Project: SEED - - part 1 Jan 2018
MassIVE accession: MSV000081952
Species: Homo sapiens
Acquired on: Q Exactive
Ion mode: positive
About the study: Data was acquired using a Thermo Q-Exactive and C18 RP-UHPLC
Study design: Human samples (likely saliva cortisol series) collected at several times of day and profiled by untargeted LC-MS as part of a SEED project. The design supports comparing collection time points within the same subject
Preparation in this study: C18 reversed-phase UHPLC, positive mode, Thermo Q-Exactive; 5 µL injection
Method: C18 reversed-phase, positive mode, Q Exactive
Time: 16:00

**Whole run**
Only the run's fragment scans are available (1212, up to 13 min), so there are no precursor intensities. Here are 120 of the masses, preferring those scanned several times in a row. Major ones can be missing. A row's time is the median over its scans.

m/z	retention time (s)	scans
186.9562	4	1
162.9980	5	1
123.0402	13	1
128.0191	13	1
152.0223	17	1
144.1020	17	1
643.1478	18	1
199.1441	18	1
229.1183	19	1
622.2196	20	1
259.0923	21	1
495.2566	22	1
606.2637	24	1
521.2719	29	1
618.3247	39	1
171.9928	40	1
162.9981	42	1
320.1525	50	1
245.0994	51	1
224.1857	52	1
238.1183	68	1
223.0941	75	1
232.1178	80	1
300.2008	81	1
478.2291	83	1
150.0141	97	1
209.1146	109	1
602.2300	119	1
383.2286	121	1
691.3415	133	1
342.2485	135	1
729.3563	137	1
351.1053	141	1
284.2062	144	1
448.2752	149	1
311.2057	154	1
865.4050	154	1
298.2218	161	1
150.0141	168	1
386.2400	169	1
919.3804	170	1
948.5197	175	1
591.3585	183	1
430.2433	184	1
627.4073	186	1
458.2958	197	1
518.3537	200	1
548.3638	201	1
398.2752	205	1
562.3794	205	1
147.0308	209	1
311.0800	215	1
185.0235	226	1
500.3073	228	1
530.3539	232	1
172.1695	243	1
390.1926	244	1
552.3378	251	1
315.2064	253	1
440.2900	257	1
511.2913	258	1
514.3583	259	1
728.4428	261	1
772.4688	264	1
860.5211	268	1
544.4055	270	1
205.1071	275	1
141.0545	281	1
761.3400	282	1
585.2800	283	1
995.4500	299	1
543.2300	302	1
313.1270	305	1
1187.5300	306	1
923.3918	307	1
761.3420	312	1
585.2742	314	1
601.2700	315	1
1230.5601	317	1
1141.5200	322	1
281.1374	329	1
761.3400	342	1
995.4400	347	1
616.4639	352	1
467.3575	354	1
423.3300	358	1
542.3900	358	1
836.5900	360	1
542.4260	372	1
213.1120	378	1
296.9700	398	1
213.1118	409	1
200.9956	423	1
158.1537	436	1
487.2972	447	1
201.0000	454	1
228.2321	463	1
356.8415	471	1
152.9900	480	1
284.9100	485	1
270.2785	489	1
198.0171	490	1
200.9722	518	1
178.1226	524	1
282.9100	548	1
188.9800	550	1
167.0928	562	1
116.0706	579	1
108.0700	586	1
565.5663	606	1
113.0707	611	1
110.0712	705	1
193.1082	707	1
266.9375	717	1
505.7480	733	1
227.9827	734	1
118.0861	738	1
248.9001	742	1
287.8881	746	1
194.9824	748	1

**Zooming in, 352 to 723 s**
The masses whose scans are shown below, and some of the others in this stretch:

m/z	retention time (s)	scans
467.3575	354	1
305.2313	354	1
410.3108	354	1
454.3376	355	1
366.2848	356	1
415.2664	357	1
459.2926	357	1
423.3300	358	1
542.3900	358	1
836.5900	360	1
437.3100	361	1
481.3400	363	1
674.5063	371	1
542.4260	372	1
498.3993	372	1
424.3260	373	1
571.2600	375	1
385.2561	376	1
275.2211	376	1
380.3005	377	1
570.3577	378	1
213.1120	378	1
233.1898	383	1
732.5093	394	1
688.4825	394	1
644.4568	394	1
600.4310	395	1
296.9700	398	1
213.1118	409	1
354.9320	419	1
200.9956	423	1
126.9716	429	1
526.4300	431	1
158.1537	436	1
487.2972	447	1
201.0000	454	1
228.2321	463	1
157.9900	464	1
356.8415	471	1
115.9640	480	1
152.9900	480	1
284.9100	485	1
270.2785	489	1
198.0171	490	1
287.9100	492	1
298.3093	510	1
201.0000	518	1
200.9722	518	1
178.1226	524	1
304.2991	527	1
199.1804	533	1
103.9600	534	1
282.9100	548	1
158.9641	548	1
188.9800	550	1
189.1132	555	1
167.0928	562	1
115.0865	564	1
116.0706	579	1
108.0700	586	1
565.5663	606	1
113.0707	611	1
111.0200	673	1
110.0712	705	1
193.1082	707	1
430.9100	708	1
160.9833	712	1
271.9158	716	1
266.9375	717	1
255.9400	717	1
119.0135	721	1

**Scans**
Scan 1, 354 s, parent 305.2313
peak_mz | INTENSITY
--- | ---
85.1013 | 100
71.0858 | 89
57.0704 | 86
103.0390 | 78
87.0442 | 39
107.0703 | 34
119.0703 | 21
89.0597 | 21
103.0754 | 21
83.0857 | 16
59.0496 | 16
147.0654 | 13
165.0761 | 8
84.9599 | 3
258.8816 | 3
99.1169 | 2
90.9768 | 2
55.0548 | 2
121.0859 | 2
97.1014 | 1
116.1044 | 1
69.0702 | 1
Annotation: Tentative composition C16H33O5+. Confidence 0.62.
Ranked candidates for C16H32O5 [M+H]+: 2-[2-(2-decoxyethoxy)ethoxy]acetic acid, CCCCCCCCCCOCCOCCOCC(=O)O (in silico), p=0.15 | none of these, p=0.85
Annotated peaks: 57.0704: C4H9+ | 59.0496: C3H7O+ | 71.0858: C5H11+ | 83.0857: C6H11+ | 85.1013: C6H13+ | 87.0442: C4H7O2+ | 89.0597: C4H9O2+ | 103.0390: C4H7O3+ | 103.0754: C5H11O2+ | 107.0703: C4H11O3+ | 119.0703: C5H11O3+ | 147.0654: C6H11O4+ | 165.0761: C6H13O5+

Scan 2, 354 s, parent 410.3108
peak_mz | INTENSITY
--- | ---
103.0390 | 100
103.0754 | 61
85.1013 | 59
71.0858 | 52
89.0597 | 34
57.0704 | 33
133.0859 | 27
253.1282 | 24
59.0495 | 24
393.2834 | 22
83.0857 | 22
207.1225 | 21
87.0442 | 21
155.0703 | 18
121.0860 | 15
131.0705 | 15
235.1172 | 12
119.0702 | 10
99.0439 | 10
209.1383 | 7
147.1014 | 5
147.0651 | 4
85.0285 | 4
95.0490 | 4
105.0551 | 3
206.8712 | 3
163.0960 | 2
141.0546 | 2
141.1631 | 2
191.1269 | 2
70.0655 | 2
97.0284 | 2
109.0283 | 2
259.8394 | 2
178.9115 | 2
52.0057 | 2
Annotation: Likely 2-[2-[2-[2-(2-decoxyethoxy)ethoxy]ethoxy]ethoxy]acetic acid, CCCCCCCCCCOCCOCCOCCOCCOCC(=O)O or a close isomer (C20H40O7, [M+NH4]+). Confidence 0.71.
Annotated peaks: 57.0704: C4H9+ | 59.0495: C3H7O+ | 71.0858: C5H11+ | 83.0857: C6H11+ | 85.0285: C4H5O2+ | 85.1013: C6H13+ | 87.0442: C4H7O2+ | 89.0597: C4H9O2+ | 99.0439: C5H7O2+ | 103.0390: C4H7O3+ | 103.0754: C5H11O2+ | 119.0702: C5H11O3+ | 121.0860: C5H13O3+ | 131.0705: C6H11O3+ | 133.0859: C6H13O3+ | 147.0651: C6H11O4+ | 147.1014: C7H15O3+ | 155.0703: C8H11O3+ | 207.1225: C9H19O5+ | 209.1383: C9H21O5+ | 253.1282: C10H21O7+ | 393.2834: C20H41O7+ (loss of NH3)

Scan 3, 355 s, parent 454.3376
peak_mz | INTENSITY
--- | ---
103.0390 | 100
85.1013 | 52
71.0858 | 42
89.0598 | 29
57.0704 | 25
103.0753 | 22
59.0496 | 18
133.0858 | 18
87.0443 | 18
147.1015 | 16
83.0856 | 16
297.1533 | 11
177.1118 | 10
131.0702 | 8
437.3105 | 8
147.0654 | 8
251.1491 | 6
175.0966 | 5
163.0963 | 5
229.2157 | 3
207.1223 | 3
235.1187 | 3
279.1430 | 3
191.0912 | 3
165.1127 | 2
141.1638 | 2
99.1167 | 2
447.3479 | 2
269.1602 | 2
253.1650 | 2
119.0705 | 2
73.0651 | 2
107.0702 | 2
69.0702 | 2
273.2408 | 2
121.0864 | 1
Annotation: Tentatively CCCCCCCCCCOCCOCCOCCOCCOCCOCC(=O)O or a related isomer (C22H44O8, [M+NH4]+). Confidence 0.57.
Annotated peaks: 57.0704: C4H9+ | 59.0496: C3H7O+ | 71.0858: C5H11+ | 83.0856: C6H11+ | 85.1013: C6H13+ | 87.0443: C4H7O2+ | 89.0598: C4H9O2+ | 103.0390: C4H7O3+ | 103.0753: C5H11O2+ | 131.0702: C6H11O3+ | 133.0858: C6H13O3+ | 147.0654: C6H11O4+ | 147.1015: C7H15O3+ | 163.0963: C7H15O4+ | 175.0966: C8H15O4+ | 177.1118: C8H17O4+ | 251.1491: C11H23O6+ | 297.1533: C12H25O8+ | 437.3105: C22H45O8+ (loss of NH3)

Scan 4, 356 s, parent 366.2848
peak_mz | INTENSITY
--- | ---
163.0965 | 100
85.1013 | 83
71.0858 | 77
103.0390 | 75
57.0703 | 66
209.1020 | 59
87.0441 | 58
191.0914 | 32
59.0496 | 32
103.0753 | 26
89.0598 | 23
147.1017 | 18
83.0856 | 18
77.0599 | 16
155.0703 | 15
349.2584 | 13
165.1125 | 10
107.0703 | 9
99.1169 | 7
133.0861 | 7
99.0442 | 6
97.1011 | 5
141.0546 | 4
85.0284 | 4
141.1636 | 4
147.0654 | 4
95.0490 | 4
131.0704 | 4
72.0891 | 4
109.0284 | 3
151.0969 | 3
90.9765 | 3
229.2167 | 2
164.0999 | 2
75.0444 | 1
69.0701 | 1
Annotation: Ion C18H40NO6+, likely [M+NH4]+ of C18H36O6; structure open. Confidence 0.99.
Ranked candidates for C18H36O6 [M+NH4]+: 2-[2-[2-(2-decoxyethoxy)ethoxy]ethoxy]acetic acid, CCCCCCCCCCOCCOCCOCCOCC(=O)O, p=0.44 | none of these, p=0.56
Annotated peaks: 57.0703: C4H9+ | 59.0496: C3H7O+ | 71.0858: C5H11+ | 77.0599: C3H9O2+ | 83.0856: C6H11+ | 85.0284: C4H5O2+ | 85.1013: C6H13+ | 87.0441: C4H7O2+ | 89.0598: C4H9O2+ | 97.1011: C7H13+ | 99.0442: C5H7O2+ | 99.1169: C7H15+ | 103.0390: C4H7O3+ | 103.0753: C5H11O2+ | 107.0703: C4H11O3+ | 133.0861: C6H13O3+ | 141.0546: C7H9O3+ | 141.1636: C10H21+ | 147.1017: C7H15O3+ | 155.0703: C8H11O3+ | 163.0965: C7H15O4+ | 165.1125: C7H17O4+ | 191.0914: C8H15O5+ | 209.1020: C8H17O6+ | 349.2584: C18H37O6+ (loss of NH3)

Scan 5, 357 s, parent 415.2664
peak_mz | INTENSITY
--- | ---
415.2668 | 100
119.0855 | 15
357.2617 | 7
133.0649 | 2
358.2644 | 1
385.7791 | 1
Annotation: Appears at about the same time as scan 2, and the two masses fit one molecule, C20H40O7, as [M+NH4]+ there and [M+Na]+ here. Tentatively 2-[2-[2-[2-(2-decoxyethoxy)ethoxy]ethoxy]ethoxy]acetic acid, CCCCCCCCCCOCCOCCOCCOCCOCC(=O)O or a related isomer (C20H40O7, [M+Na]+). Another ion of the same compound would help confirm this. Confidence 0.61.
Annotated peaks: 119.0855: C9H11+ | 133.0649: C9H9O+ | 357.2617: C18H38NaO5+ (loss of C2H2O2) | 415.2668: C20H40NaO7+ precursor

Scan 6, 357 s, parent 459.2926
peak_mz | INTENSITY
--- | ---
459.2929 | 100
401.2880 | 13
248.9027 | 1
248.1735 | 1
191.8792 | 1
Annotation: Elutes with scan 3, and the two masses fit one molecule, C22H44O8, as [M+NH4]+ there and [M+Na]+ here. The ion is then C22H44NaO8+.
Annotated peaks: 401.2880: C20H42NaO6+ (loss of C2H2O2) | 459.2929: C22H44NaO8+ precursor

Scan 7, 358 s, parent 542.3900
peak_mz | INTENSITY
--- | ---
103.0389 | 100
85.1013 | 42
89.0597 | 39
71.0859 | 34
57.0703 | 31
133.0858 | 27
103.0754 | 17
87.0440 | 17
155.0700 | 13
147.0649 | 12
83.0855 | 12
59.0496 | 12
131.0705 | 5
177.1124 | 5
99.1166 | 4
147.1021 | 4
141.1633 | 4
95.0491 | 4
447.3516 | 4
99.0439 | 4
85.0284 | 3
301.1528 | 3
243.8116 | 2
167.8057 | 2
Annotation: Ion C26H56NO10+, likely [M+NH4]+ of C26H52O10; structure open. Confidence 0.99. Likely class: Carboxylic acids and derivatives.
Ranked candidates for C26H52O10 [M+NH4]+: CCCCCCCCCCOCCOCCOCCOCCOCCOCCOCCOCC(=O)O, p=0.50 | CCCCCCOCCOCCOCCOCCOCCOCCOCCOCC(=O)OC(C)(C)C, p=0.18 | none of these, p=0.32
Annotated peaks: 57.0703: C4H9+ | 59.0496: C3H7O+ | 71.0859: C5H11+ | 83.0855: C6H11+ | 85.1013: C6H13+ | 87.0440: C4H7O2+ | 89.0597: C4H9O2+ | 95.0491: C6H7O+ | 99.1166: C7H15+ | 103.0389: C4H7O3+ | 103.0754: C5H11O2+ | 131.0705: C6H11O3+ | 133.0858: C6H13O3+ | 141.1633: C10H21+ | 147.0649: C6H11O4+ | 147.1021: C7H15O3+ | 155.0700: C8H11O3+ | 177.1124: C8H17O4+

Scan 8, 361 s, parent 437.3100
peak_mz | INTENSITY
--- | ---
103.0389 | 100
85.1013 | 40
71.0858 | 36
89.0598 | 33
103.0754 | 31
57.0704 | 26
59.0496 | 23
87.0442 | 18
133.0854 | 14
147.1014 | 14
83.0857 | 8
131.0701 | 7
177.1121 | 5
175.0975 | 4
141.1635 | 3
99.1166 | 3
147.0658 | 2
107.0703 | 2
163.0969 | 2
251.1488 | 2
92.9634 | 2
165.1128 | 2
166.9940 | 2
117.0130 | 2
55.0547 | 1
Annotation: Ion C22H45O8+, likely [M+H]+ of C22H44O8; structure open. Confidence 0.97.
Ranked candidates for C22H44O8 [M+H]+: CCCCCCCCCCOCCOCCOCCOCCOCCOCC(=O)O, p=0.23 | none of these, p=0.77
Annotated peaks: 57.0704: C4H9+ | 59.0496: C3H7O+ | 71.0858: C5H11+ | 83.0857: C6H11+ | 85.1013: C6H13+ | 87.0442: C4H7O2+ | 89.0598: C4H9O2+ | 103.0389: C4H7O3+ | 103.0754: C5H11O2+ | 131.0701: C6H11O3+ | 133.0854: C6H13O3+ | 147.1014: C7H15O3+ | 177.1121: C8H17O4+

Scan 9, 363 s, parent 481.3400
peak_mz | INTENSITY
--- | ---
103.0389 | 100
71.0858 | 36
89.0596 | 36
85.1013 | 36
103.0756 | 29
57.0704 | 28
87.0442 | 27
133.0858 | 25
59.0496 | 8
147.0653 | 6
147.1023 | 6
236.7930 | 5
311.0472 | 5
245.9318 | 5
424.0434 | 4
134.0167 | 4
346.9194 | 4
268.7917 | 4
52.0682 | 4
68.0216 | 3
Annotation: Fragments with one fitting formula: 147.0653 C6H11O4+, 133.0858 C6H13O3+, 103.0756 C5H11O2+, 103.0389 C4H7O3+, 89.0596 C4H9O2+, 87.0442 C4H7O2+, 85.1013 C6H13+, 71.0858 C5H11+, 59.0496 C3H7O+, 57.0704 C4H9+. Formula: undetermined. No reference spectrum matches.

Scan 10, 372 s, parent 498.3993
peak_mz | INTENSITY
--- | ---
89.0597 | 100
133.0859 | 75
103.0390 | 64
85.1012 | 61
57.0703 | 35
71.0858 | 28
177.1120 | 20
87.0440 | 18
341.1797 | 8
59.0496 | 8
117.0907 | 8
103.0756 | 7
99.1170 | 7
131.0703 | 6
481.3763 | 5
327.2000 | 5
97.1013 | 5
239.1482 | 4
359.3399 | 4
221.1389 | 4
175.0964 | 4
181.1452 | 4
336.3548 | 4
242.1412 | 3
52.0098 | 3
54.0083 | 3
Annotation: Ion C25H56NO8+, likely [M+NH4]+ of C25H52O8; structure open. Confidence 0.96.
Ranked candidates for C25H52O8 [M+NH4]+: CCCCCCCCCCCOCCOCCOCCOCCOCCOCCOCCO, p=0.43 | CCCCCCCCCCOCC(C)OCCOCCOCCOCCOCCOCCO, p=0.04 | none of these, p=0.53
Annotated peaks: 57.0703: C4H9+ | 59.0496: C3H7O+ | 71.0858: C5H11+ | 85.1012: C6H13+ | 87.0440: C4H7O2+ | 89.0597: C4H9O2+ | 97.1013: C7H13+ | 99.1170: C7H15+ | 103.0390: C4H7O3+ | 103.0756: C5H11O2+ | 117.0907: C6H13O2+ | 131.0703: C6H11O3+ | 133.0859: C6H13O3+ | 177.1120: C8H17O4+

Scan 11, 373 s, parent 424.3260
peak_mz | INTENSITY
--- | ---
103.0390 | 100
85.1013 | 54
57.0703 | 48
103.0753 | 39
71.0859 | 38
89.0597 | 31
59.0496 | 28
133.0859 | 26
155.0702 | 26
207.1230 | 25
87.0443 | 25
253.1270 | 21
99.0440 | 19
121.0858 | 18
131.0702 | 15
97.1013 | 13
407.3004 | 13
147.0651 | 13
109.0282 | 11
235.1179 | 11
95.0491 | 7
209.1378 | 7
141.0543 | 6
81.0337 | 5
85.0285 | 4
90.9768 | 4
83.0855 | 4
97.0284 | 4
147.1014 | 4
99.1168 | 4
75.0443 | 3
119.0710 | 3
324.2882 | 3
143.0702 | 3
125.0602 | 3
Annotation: Ion C21H46NO7+, likely [M+NH4]+ of C21H42O7; structure open. Confidence 0.93.
Ranked candidates for C21H42O7 [M+NH4]+: CCCCCCCCCCCOCCOCCOCCOCCOCC(=O)O, p=0.50 | none of these, p=0.50
Annotated peaks: 57.0703: C4H9+ | 59.0496: C3H7O+ | 71.0859: C5H11+ | 81.0337: C5H5O+ | 83.0855: C6H11+ | 85.0285: C4H5O2+ | 85.1013: C6H13+ | 87.0443: C4H7O2+ | 89.0597: C4H9O2+ | 95.0491: C6H7O+ | 97.0284: C5H5O2+ | 97.1013: C7H13+ | 99.0440: C5H7O2+ | 103.0390: C4H7O3+ | 103.0753: C5H11O2+ | 109.0282: C6H5O2+ | 121.0858: C5H13O3+ | 131.0702: C6H11O3+ | 133.0859: C6H13O3+ | 141.0543: C7H9O3+ | 147.0651: C6H11O4+ | 155.0702: C8H11O3+ | 207.1230: C9H19O5+ | 209.1378: C9H21O5+ | 407.3004: C21H43O7+ (loss of NH3)

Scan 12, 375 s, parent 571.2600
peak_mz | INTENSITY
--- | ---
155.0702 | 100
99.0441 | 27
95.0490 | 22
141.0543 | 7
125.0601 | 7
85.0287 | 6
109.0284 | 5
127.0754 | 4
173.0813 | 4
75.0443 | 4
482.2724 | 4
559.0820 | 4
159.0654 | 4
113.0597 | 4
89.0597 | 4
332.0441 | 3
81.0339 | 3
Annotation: Ion C24H43O15+, likely [M+H]+ of C24H42O15; structure open. Confidence 0.75.
Ranked candidates for C24H44O16 [M+H-H2O]+: COCC1OC(OC2C(COC)OC(OC3C(COC)OC(O)C(OC)C3O)C(OC)C2O)C(OC)C(O)C1O, p=0.14 | COCC1OC(OC2C(COC)OC(OC3C(COC)OC(O)C(O)C3OC)C(O)C2OC)C(O)C(OC)C1O, p=0.06 | COC1C(O)OC(CO)C(OC2OC(CO)C(OC3OC(CO)C(O)C(OC)C3OC)C(OC)C2OC)C1OC, p=0.04 | none of these, p=0.76
Annotated peaks: 85.0287: C4H5O2+ | 95.0490: C6H7O+ | 99.0441: C5H7O2+ | 109.0284: C6H5O2+ | 125.0601: C7H9O2+ | 127.0754: C7H11O2+ | 141.0543: C7H9O3+ | 155.0702: C8H11O3+ | 173.0813: C8H13O4+

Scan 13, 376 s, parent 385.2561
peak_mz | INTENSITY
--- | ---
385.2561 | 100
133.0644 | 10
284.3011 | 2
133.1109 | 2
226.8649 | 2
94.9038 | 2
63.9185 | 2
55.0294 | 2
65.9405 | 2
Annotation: The ion is C19H38NaO6+. Another ion of the same compound would help confirm this.

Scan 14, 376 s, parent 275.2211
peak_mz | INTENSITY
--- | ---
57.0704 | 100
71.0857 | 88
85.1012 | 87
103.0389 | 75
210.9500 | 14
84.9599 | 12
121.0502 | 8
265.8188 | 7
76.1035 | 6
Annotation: Ion C15H31O4+, likely [M+H]+ of C15H30O4; structure open. Confidence 0.71.
Annotated peaks: 57.0704: C4H9+ | 71.0857: C5H11+ | 85.1012: C6H13+ | 103.0389: C4H7O3+ | 121.0502: C4H9O4+

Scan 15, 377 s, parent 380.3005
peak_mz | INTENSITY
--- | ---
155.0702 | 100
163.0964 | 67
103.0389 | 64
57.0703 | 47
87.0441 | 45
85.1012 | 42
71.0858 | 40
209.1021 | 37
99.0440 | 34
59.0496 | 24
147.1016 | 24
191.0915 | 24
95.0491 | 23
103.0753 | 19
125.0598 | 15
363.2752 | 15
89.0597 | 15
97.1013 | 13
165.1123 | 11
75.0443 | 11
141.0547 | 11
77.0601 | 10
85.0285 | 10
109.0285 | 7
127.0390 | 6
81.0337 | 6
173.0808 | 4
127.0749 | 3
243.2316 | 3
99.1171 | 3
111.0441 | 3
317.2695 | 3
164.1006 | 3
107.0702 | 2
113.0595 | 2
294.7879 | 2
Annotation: Ion C19H42NO6+, likely [M+NH4]+ of C19H38O6; structure open. Confidence 0.93.
Ranked candidates for C19H38O6 [M+NH4]+: 2-[2-[2-(2-undecoxyethoxy)ethoxy]ethoxy]acetic acid, CCCCCCCCCCCOCCOCCOCCOCC(=O)O, p=0.41 | none of these, p=0.59
Annotated peaks: 57.0703: C4H9+ | 59.0496: C3H7O+ | 71.0858: C5H11+ | 75.0443: C3H7O2+ | 77.0601: C3H9O2+ | 81.0337: C5H5O+ | 85.0285: C4H5O2+ | 85.1012: C6H13+ | 87.0441: C4H7O2+ | 89.0597: C4H9O2+ | 95.0491: C6H7O+ | 97.1013: C7H13+ | 99.0440: C5H7O2+ | 103.0389: C4H7O3+ | 103.0753: C5H11O2+ | 109.0285: C6H5O2+ | 125.0598: C7H9O2+ | 127.0390: C6H7O3+ | 141.0547: C7H9O3+ | 147.1016: C7H15O3+ | 155.0702: C8H11O3+ | 163.0964: C7H15O4+ | 165.1123: C7H17O4+ | 191.0915: C8H15O5+ | 209.1021: C8H17O6+ | 363.2752: C19H39O6+ (loss of NH3)

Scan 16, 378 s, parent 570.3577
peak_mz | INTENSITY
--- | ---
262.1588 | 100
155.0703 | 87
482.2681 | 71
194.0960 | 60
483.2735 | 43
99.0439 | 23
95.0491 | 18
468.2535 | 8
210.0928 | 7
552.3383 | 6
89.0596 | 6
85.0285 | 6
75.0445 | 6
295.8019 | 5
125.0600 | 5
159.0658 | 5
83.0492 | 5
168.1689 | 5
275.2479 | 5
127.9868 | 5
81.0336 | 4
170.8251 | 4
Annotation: Fragments with one fitting formula: 155.0703 C8H11O3+, 125.0600 C7H9O2+, 99.0439 C5H7O2+, 95.0491 C6H7O+, 89.0596 C4H9O2+, 85.0285 C4H5O2+, 75.0445 C3H7O2+. Formula: undetermined. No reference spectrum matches.

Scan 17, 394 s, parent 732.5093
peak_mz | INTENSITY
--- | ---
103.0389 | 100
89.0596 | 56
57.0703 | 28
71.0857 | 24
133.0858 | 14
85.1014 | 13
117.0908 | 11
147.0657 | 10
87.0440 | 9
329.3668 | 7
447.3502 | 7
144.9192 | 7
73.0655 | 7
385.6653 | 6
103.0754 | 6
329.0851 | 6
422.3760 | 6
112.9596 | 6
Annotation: Ion C35H74NO14+, likely [M+NH4]+ of C35H70O14; structure open. Confidence 0.98.
Ranked candidates for C35H70O14 [M+NH4]+: CCCCCCCCCCCOCCOCCOCCOCCOCCOCCOCCOCCOCCOCCOCCOCC(=O)O (in silico), p=0.16 | CCCCCCCOCCOCCOCCOCCOCCOCCOCCOCCOCCOCCOCCOCC(=O)OC(C)(C)C, p=0.05 | CCCCCCCCCCOCCOCCOCCOCCOCCOCCOCCOCCOCCOCCOCCOCC(=O)OC, p=0.04 | none of these, p=0.75
Annotated peaks: 57.0703: C4H9+ | 71.0857: C5H11+ | 73.0655: C4H9O+ | 85.1014: C6H13+ | 87.0440: C4H7O2+ | 89.0596: C4H9O2+ | 103.0389: C4H7O3+ | 103.0754: C5H11O2+ | 117.0908: C6H13O2+ | 133.0858: C6H13O3+ | 147.0657: C6H11O4+

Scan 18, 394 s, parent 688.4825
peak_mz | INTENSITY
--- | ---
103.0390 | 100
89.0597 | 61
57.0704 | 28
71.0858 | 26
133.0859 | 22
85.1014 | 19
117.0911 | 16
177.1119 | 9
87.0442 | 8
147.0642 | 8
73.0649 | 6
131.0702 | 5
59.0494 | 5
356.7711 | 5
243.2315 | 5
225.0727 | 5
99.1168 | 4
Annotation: Ion C33H70NO13+, likely [M+NH4]+ of C33H66O13; structure open. Confidence 1.00. Likely class: Carboxylic acids and derivatives.
Ranked candidates for C33H66O13 [M+NH4]+: CCCCCCCCCCCOCCOCCOCCOCCOCCOCCOCCOCCOCCOCCOCC(=O)O (in silico), p=0.19 | none of these, p=0.81
Annotated peaks: 57.0704: C4H9+ | 59.0494: C3H7O+ | 71.0858: C5H11+ | 73.0649: C4H9O+ | 85.1014: C6H13+ | 87.0442: C4H7O2+ | 89.0597: C4H9O2+ | 99.1168: C7H15+ | 103.0390: C4H7O3+ | 117.0911: C6H13O2+ | 131.0702: C6H11O3+ | 133.0859: C6H13O3+ | 177.1119: C8H17O4+ | 243.2315: C15H31O2+

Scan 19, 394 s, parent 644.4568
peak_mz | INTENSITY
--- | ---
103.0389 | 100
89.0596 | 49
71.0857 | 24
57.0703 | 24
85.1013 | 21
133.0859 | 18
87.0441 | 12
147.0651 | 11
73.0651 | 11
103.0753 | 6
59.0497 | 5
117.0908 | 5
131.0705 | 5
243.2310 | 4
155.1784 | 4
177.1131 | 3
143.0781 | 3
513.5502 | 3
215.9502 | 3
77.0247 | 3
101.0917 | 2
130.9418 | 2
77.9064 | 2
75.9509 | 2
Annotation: Ion C31H66NO12+, likely [M+NH4]+ of C31H62O12; structure open. Confidence 0.99.
Ranked candidates for C31H62O12 [M+NH4]+: CCCCCCCCCCCOCCOCCOCCOCCOCCOCCOCCOCCOCCOCC(=O)O, p=0.49 | none of these, p=0.51
Annotated peaks: 57.0703: C4H9+ | 59.0497: C3H7O+ | 71.0857: C5H11+ | 73.0651: C4H9O+ | 85.1013: C6H13+ | 87.0441: C4H7O2+ | 89.0596: C4H9O2+ | 103.0389: C4H7O3+ | 103.0753: C5H11O2+ | 117.0908: C6H13O2+ | 131.0705: C6H11O3+ | 133.0859: C6H13O3+ | 147.0651: C6H11O4+

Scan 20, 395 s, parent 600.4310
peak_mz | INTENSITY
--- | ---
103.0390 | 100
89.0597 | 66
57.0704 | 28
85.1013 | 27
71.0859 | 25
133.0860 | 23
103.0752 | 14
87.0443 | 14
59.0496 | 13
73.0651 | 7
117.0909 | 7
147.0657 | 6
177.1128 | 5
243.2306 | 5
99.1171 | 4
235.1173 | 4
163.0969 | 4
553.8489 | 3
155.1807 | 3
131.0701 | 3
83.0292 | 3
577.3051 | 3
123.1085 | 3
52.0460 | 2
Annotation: Ion C29H62NO11+, likely [M+NH4]+ of C29H58O11; structure open. Confidence 0.99.
Ranked candidates for C29H58O11 [M+NH4]+: CCCCCCCCCCCOCCOCCOCCOCCOCCOCCOCCOCCOCC(=O)O (in silico), p=0.19 | none of these, p=0.81
Annotated peaks: 57.0704: C4H9+ | 59.0496: C3H7O+ | 71.0859: C5H11+ | 73.0651: C4H9O+ | 85.1013: C6H13+ | 87.0443: C4H7O2+ | 89.0597: C4H9O2+ | 99.1171: C7H15+ | 103.0390: C4H7O3+ | 103.0752: C5H11O2+ | 117.0909: C6H13O2+ | 133.0860: C6H13O3+ | 147.0657: C6H11O4+ | 177.1128: C8H17O4+ | 235.1173: C10H19O6+

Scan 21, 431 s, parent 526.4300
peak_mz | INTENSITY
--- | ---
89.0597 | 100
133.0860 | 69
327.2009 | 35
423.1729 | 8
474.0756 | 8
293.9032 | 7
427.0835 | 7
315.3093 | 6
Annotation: Ion C27H60NO8+, likely [M+NH4]+ of C27H56O8; structure open. Confidence 0.96. Likely class: Organooxygen compounds.
Ranked candidates for C27H56O8 [M+NH4]+: CCCCCCCCCCCCCOCCOCCOCCOCCOCCOCCOCCO, p=0.19 | CCCCCCCCCCCC(C)OCCOCCOCCOCCOCCOCCOCCO (in silico), p=0.10 | none of these, p=0.71
Annotated peaks: 327.2009: C14H31O8+

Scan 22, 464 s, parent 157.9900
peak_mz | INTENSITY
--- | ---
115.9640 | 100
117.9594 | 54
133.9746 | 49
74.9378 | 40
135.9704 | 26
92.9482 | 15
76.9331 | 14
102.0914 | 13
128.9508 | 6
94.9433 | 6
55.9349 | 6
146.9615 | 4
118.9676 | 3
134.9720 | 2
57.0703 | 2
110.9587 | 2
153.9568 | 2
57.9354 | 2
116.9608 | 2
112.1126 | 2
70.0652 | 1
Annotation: Likely inorganic or metal-containing ion. Confidence 0.80.

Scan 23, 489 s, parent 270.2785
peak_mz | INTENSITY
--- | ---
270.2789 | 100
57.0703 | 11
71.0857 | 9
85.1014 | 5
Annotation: The ion is C17H36NO+. Confidence 1.00.
Annotated peaks: 57.0703: C4H9+ | 71.0857: C5H11+ | 85.1014: C6H13+ | 270.2789: C17H36NO+ precursor

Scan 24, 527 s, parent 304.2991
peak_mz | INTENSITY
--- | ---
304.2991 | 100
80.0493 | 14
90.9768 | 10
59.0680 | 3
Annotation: The ion is C21H38N+. Confidence 0.98.
Annotated peaks: 80.0493: C5H6N+ | 304.2991: C21H38N+ precursor

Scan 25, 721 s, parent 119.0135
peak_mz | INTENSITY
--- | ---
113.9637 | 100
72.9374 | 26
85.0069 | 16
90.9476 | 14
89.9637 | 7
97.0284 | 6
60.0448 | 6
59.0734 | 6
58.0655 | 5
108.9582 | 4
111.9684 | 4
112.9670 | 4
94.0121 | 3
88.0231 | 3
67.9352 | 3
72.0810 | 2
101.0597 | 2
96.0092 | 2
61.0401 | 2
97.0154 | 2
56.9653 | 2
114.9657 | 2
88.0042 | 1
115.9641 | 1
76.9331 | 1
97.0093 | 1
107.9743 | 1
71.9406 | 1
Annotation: Formula: undetermined. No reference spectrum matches.

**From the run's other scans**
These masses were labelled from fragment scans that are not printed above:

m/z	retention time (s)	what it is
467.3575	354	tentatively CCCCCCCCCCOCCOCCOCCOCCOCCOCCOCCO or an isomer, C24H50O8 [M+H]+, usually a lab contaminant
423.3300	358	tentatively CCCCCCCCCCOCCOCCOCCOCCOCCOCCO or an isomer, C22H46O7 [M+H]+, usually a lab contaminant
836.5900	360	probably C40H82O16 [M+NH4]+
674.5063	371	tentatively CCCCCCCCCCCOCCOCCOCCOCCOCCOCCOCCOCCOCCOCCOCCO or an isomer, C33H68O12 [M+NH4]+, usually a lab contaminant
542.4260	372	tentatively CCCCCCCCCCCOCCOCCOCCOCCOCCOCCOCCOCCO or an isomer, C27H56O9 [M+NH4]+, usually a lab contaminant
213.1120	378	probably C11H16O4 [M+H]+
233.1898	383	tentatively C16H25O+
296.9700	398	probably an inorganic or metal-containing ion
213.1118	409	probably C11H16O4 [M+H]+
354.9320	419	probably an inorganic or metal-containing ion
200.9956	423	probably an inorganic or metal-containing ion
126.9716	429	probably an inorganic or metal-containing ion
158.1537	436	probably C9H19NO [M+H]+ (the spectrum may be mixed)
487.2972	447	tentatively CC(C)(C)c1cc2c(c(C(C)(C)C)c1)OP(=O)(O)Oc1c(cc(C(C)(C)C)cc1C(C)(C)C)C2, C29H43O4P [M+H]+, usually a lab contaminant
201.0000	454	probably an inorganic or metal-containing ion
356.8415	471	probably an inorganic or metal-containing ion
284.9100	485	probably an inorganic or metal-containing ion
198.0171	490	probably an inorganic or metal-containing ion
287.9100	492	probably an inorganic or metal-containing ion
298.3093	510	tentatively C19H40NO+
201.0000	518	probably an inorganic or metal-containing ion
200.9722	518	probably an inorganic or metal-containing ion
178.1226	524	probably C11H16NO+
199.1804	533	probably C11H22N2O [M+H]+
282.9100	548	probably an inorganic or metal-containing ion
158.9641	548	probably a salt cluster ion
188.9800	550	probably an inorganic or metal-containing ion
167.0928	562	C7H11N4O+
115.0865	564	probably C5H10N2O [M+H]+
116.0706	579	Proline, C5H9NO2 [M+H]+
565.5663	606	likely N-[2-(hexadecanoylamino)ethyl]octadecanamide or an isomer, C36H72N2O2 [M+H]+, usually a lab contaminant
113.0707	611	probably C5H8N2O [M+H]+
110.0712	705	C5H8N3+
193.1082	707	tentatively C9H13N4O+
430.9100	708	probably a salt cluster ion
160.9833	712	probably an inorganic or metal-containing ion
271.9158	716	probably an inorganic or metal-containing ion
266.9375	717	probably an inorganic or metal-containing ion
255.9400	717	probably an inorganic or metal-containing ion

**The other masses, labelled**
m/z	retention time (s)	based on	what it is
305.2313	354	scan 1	tentatively C16H33O5+
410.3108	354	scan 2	likely 2-[2-[2-[2-(2-decoxyethoxy)ethoxy]ethoxy]ethoxy]acetic acid or an isomer, C20H40O7 [M+NH4]+, usually a lab contaminant
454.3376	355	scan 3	tentatively CCCCCCCCCCOCCOCCOCCOCCOCCOCC(=O)O or an isomer, C22H44O8 [M+NH4]+, usually a lab contaminant
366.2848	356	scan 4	probably C18H36O6 [M+NH4]+, in a PEG-type series, so probably a contaminant
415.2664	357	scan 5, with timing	probably [M+Na]+ of the molecule that gives 410.3108 (C20H40O7), usually a lab contaminant
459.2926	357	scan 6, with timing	probably [M+Na]+ of the molecule that gives 454.3376 (tentatively CCCCCCCCCCOCCOCCOCCOCCOCCOCC(=O)O or an isomer), usually a lab contaminant
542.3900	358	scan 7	probably C26H52O10 [M+NH4]+, in a PEG-type series, so probably a contaminant
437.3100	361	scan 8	probably C22H44O8 [M+H]+
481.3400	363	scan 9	unknown
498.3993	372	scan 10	probably C25H52O8 [M+NH4]+
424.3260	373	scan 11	probably C21H42O7 [M+NH4]+
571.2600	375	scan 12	probably C24H42O15 [M+H]+
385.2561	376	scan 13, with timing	probably [M+Na]+ of the molecule that gives 380.3005 (C19H38O6)
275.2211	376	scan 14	probably C15H30O4 [M+H]+
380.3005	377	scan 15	probably C19H38O6 [M+NH4]+
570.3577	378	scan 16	unknown
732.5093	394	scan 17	probably C35H70O14 [M+NH4]+
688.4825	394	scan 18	probably C33H66O13 [M+NH4]+
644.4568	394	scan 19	probably C31H62O12 [M+NH4]+
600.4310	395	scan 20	probably C29H58O11 [M+NH4]+
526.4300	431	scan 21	probably C27H56O8 [M+NH4]+
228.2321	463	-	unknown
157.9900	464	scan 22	probably an inorganic or metal-containing ion
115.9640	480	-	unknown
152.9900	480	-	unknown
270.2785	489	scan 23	C17H36NO+
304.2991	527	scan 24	C21H38N+
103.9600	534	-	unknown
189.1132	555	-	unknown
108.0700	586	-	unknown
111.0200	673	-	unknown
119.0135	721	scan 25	unknown

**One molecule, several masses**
- At 354 s, 2 masses probably come from one molecule, likely 2-[2-[2-[2-(2-decoxyethoxy)ethoxy]ethoxy]ethoxy]acetic acid or an isomer (C20H40O7), usually a lab contaminant: 410.3108 [M+NH4]+ and 415.2664 [M+Na]+.
- At 355 s, 2 masses probably come from one molecule, tentatively CCCCCCCCCCOCCOCCOCCOCCOCCOCC(=O)O or an isomer (C22H44O8), usually a lab contaminant: 454.3376 [M+NH4]+ and 459.2926 [M+Na]+.
- At 377 s, 2 masses probably come from one molecule, C19H38O6: 380.3005 [M+NH4]+ and 385.2561 [M+Na]+.